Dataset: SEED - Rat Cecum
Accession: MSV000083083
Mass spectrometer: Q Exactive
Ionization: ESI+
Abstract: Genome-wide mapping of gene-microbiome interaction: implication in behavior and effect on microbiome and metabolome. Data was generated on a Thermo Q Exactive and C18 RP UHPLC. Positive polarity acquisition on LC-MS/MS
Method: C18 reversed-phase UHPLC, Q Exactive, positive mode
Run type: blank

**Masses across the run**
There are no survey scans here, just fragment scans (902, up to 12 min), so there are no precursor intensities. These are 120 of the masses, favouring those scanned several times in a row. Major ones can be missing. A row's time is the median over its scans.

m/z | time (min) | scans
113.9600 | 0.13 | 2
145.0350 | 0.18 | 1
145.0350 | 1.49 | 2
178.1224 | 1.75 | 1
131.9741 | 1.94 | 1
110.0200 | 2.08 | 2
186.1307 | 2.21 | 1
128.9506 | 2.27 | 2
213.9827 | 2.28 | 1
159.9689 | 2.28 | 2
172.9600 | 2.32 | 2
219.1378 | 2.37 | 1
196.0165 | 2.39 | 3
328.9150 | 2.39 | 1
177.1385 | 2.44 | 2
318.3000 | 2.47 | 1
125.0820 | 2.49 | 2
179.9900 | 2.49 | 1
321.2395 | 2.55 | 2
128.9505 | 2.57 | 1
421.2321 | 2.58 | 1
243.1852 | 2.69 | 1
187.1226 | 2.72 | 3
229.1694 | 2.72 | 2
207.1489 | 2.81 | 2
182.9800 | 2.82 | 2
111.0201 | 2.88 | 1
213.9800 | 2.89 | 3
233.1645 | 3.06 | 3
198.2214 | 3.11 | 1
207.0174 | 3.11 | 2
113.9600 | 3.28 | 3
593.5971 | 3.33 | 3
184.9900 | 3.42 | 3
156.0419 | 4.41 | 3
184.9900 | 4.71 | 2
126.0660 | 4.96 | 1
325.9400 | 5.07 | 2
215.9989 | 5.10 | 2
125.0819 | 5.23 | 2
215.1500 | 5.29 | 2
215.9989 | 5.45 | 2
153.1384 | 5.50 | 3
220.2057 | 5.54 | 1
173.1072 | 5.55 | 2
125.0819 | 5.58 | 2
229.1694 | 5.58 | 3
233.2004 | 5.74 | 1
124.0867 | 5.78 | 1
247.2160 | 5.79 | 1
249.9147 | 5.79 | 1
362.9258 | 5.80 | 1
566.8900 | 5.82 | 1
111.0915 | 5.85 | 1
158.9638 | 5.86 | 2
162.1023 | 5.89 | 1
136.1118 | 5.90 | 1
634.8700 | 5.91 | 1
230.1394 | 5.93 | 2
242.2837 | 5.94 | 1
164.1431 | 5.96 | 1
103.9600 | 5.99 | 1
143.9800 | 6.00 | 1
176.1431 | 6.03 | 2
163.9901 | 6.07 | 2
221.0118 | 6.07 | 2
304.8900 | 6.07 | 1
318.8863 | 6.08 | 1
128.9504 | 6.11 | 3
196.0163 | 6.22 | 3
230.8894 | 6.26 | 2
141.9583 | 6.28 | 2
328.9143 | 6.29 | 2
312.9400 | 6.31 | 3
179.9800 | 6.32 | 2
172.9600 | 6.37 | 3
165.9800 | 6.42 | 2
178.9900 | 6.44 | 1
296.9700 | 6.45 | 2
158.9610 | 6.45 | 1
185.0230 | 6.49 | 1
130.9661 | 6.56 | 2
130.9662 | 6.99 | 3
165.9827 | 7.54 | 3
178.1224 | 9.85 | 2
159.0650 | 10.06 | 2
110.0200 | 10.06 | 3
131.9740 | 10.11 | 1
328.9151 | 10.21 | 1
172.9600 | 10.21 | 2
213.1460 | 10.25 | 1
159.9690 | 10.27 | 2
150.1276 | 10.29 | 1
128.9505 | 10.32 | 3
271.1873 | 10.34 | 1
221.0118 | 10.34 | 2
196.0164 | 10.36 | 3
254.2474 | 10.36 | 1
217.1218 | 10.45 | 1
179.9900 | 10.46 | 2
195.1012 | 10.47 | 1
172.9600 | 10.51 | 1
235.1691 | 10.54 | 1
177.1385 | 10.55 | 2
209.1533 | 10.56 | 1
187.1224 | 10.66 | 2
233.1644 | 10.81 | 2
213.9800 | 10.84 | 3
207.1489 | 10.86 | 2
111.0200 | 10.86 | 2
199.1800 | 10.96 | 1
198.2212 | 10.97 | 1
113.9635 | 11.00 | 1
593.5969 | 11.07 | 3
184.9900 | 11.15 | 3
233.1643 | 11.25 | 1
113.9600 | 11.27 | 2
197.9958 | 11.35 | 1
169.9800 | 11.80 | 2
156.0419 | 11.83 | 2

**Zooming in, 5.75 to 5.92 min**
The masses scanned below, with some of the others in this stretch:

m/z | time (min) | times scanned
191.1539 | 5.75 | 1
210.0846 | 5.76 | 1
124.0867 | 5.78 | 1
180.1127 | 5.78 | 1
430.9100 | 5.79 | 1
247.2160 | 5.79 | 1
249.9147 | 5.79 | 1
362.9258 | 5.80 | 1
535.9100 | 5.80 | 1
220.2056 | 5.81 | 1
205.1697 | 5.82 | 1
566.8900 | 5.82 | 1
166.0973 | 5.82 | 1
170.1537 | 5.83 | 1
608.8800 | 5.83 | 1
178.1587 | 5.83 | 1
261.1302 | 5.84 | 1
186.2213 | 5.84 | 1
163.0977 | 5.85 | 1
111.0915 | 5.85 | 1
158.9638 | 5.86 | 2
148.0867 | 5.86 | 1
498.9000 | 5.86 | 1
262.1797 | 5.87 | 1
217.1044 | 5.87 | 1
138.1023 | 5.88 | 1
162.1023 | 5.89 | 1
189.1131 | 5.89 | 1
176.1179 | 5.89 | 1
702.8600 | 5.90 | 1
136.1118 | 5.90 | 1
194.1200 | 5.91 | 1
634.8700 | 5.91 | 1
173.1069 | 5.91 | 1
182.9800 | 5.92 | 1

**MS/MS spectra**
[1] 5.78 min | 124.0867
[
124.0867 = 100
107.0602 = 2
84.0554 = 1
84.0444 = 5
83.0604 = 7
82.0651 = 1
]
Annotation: The ion is C6H10N3+. Class: Diazines.
Peak formulas, by exact mass:
  124.0867: C6H10N3+ (precursor)
  107.0602: C6H7N2+ (loss of NH3)
  84.0554: C3H6N3+ (loss of C3H4)
  83.0604: C4H7N2+ (loss of C2H3N)
  82.0651: C5H8N+ (loss of CH2N2)

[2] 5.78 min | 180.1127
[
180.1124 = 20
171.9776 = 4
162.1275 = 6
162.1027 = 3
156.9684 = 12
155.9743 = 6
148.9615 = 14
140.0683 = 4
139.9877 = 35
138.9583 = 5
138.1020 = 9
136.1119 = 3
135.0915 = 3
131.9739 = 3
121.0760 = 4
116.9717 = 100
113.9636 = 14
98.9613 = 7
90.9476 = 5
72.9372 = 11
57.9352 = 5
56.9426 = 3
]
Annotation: Ion formula probably C9H14N3O+. A better scan would help confirm this. Some main peaks are unassigned, so the spectrum may be mixed.

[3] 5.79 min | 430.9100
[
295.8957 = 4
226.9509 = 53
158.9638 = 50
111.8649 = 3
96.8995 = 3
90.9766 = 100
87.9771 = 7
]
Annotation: Likely salt cluster ion.

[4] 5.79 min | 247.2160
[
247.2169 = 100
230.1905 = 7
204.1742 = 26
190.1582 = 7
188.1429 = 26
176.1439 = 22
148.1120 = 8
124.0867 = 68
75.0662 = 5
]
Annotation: Mass differences fit NH3 to 230.1905, C3H9N to 188.1429. No confident formula. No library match.

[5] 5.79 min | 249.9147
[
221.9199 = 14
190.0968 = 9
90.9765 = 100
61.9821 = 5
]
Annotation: Likely inorganic or metal-containing ion. A better scan would help confirm this.

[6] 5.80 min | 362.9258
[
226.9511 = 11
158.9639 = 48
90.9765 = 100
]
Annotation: Likely salt cluster ion.

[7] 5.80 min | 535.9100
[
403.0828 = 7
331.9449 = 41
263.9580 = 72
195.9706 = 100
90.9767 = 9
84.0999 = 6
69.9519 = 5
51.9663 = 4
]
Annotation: Likely inorganic or metal-containing ion.

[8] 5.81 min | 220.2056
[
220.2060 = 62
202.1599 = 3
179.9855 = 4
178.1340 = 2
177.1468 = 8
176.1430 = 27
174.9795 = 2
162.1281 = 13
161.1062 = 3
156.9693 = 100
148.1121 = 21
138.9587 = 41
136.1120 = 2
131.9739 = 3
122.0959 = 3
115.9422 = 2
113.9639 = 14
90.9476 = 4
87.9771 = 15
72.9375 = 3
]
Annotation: Likely inorganic or metal-containing ion. A better scan would help confirm this.

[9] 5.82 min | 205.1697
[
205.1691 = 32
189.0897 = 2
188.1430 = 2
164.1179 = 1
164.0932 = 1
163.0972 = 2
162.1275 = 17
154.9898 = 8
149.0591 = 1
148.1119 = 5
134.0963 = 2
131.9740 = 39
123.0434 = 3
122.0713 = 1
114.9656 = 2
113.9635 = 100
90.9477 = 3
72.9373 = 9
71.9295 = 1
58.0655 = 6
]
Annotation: The ion is C13H21N2+. A better scan would help confirm this. Some main peaks are unassigned, so the spectrum may be mixed.

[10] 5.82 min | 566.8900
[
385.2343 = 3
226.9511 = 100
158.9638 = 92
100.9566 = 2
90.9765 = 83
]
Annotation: Likely salt cluster ion.

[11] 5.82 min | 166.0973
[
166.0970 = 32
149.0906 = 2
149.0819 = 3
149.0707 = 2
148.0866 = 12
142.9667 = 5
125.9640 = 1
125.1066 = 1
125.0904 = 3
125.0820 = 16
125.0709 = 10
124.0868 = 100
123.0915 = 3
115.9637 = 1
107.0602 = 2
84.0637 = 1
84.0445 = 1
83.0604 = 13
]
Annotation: C8H12N3O+; most likely C8H11N3O as [M+H]+. No structure assigned.
Ranked candidates for C8H11N3O [M+H]+:
  0.09 N-(2,5-dimethylpyrimidin-4-yl)acetamide, CC(=O)Nc1nc(C)ncc1C (in silico)
  0.04 CC(=O)Nc1cnc(C)nc1C (in silico)
  0.04 CC(=O)Nc1nc(C)cnc1C (in silico)
  0.83 something else
Peak formulas, by exact mass:
  166.0970: C8H12N3O+ (precursor)
  148.0866: C8H10N3+ (loss of H2O)
  125.0709: C6H9N2O+ (loss of C2H3N)
  124.0868: C6H10N3+ (loss of C2H2O)
  83.0604: C4H7N2+ (loss of C4H5NO)

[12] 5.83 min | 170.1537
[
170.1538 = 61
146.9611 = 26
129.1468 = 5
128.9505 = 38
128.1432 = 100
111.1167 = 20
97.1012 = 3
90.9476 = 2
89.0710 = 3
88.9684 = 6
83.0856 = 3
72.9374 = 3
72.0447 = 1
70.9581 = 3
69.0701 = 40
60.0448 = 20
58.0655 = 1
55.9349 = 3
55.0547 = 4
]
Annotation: The ion is C10H20NO+.
Peak formulas, by exact mass:
  170.1538: C10H20NO+ (precursor)
  128.1432: C8H18N+ (loss of C2H2O)
  111.1167: C8H15+ (loss of C2H5NO)
  69.0701: C5H9+ (loss of C5H11NO)
  60.0448: C2H6NO+ (loss of C8H14)

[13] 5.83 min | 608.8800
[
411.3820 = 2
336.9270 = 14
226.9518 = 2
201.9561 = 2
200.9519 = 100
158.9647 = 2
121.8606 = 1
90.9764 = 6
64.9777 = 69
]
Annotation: Likely inorganic or metal-containing ion.

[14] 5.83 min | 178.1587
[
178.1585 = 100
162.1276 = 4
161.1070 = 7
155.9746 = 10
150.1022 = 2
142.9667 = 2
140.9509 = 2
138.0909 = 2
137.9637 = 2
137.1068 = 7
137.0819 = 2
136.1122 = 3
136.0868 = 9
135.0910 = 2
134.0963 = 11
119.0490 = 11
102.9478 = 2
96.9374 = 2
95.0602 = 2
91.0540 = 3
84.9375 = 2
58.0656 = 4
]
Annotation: Ion formula probably C12H20N+.

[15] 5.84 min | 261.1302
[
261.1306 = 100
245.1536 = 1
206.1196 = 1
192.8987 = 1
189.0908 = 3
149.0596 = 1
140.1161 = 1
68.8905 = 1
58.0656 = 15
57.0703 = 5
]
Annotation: Ion formula probably C10H22NaO6+. Another ion of the same compound would help confirm this.

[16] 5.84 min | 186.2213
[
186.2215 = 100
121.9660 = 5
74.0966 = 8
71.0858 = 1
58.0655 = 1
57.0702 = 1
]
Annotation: The ion is C12H28N+. Class: Organonitrogen compounds.
Peak formulas, by exact mass:
  186.2215: C12H28N+ (precursor)
  74.0966: C4H12N+ (loss of C8H16)
  71.0858: C5H11+ (loss of C7H17N)
  58.0655: C3H8N+ (loss of C9H20)
  57.0702: C4H9+ (loss of C8H19N)

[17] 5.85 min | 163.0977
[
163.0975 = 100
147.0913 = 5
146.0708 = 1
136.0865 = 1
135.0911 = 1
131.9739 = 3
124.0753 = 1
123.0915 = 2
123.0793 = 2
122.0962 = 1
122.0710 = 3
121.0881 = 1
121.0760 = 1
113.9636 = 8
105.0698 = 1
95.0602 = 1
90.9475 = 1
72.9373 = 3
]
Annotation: Ion formula probably C8H11N4+.

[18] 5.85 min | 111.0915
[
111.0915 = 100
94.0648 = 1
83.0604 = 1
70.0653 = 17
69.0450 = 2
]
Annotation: The ion is C6H11N2+.
Peak formulas, by exact mass:
  111.0915: C6H11N2+ (precursor)
  83.0604: C4H7N2+ (loss of C2H4)
  70.0653: C4H8N+ (loss of C2H3N)
  69.0450: C3H5N2+ (loss of C3H6)

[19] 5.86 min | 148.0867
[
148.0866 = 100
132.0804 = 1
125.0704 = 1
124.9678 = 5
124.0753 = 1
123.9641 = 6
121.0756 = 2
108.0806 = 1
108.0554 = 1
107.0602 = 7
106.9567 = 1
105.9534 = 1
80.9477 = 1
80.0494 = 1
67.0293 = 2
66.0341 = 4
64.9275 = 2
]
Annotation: The ion is C8H10N3+.
Peak formulas, by exact mass:
  148.0866: C8H10N3+ (precursor)
  121.0756: C7H9N2+ (loss of HCN)
  108.0806: C7H10N+ (loss of CN2)
  108.0554: C5H6N3+ (loss of C3H4)
  107.0602: C6H7N2+ (loss of C2H3N)
  80.0494: C5H6N+ (loss of C3H4N2)
  67.0293: C3H3N2+ (loss of C5H7N)
  66.0341: C4H4N+ (loss of C4H6N2)

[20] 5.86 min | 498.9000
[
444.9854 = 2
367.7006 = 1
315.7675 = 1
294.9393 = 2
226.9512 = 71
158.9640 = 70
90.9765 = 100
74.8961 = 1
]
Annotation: Likely salt cluster ion.

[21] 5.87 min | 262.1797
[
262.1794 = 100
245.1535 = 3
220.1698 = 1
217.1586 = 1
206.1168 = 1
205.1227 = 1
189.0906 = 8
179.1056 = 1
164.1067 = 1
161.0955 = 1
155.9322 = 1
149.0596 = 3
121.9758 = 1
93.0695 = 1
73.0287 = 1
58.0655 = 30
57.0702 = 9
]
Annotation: The ion is C16H24NO2+.
Peak formulas, by exact mass:
  262.1794: C16H24NO2+ (precursor)
  245.1535: C16H21O2+ (loss of NH3)
  189.0906: C12H13O2+ (loss of C4H11N)
  149.0596: C9H9O2+ (loss of C7H15N)
  58.0655: C3H8N+
  57.0702: C4H9+

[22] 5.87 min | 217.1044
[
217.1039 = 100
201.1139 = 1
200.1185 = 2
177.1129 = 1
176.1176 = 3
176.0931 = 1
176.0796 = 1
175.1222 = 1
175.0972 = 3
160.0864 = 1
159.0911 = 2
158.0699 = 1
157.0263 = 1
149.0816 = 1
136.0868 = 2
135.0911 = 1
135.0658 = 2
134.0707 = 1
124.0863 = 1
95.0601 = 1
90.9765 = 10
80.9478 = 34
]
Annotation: Likely inorganic or metal-containing ion. A better scan would help confirm this.

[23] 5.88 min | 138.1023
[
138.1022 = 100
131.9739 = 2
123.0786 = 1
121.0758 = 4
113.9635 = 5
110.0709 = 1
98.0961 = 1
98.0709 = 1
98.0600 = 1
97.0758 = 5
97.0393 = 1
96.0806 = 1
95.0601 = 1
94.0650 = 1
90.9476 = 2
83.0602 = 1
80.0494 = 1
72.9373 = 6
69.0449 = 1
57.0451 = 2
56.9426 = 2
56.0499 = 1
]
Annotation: The ion is C7H12N3+.

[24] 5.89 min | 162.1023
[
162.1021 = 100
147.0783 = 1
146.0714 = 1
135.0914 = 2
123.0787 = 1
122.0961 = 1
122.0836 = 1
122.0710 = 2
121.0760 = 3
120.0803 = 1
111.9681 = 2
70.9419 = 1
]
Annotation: The ion is C9H12N3+.
Peak formulas, by exact mass:
  162.1021: C9H12N3+ (precursor)
  147.0783: C8H9N3+•
  146.0714: C8H8N3+ (loss of CH4)
  135.0914: C8H11N2+ (loss of HCN)
  123.0787: C6H9N3+•
  122.0961: C8H12N+ (loss of CN2)
  122.0836: C7H10N2+•
  122.0710: C6H8N3+ (loss of C3H4)
  121.0760: C7H9N2+ (loss of C2H3N)
  120.0803: C8H10N+ (loss of CH2N2)

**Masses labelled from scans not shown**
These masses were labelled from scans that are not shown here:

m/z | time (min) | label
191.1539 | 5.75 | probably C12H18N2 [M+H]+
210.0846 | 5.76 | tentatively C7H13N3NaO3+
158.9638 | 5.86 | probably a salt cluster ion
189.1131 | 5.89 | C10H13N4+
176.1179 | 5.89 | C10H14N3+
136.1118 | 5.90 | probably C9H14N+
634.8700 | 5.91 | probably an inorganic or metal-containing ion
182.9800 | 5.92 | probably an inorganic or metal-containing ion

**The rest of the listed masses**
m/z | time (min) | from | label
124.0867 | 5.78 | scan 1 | C6H10N3+
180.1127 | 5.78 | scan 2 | tentatively C9H14N3O+ (the spectrum may be mixed)
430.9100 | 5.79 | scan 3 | probably a salt cluster ion
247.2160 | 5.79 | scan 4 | no label
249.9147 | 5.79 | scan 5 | probably an inorganic or metal-containing ion
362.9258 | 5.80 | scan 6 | probably a salt cluster ion
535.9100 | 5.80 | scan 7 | probably an inorganic or metal-containing ion
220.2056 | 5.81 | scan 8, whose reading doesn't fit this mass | no label
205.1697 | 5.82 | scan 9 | probably C13H21N2+ (the spectrum may be mixed)
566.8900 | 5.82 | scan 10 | probably a salt cluster ion
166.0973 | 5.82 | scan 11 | probably C8H11N3O [M+H]+
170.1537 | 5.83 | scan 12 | C10H20NO+
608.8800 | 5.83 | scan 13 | probably an inorganic or metal-containing ion
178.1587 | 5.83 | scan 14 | tentatively C12H20N+
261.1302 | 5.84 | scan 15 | tentatively C10H22NaO6+
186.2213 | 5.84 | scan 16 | C12H28N+
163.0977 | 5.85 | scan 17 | tentatively C8H11N4+
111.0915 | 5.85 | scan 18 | C6H11N2+
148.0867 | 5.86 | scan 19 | C8H10N3+
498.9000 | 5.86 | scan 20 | probably a salt cluster ion
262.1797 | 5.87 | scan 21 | C16H24NO2+
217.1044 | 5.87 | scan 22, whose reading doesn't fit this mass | no label
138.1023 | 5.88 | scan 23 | probably C7H12N3+
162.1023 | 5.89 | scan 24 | C9H12N3+
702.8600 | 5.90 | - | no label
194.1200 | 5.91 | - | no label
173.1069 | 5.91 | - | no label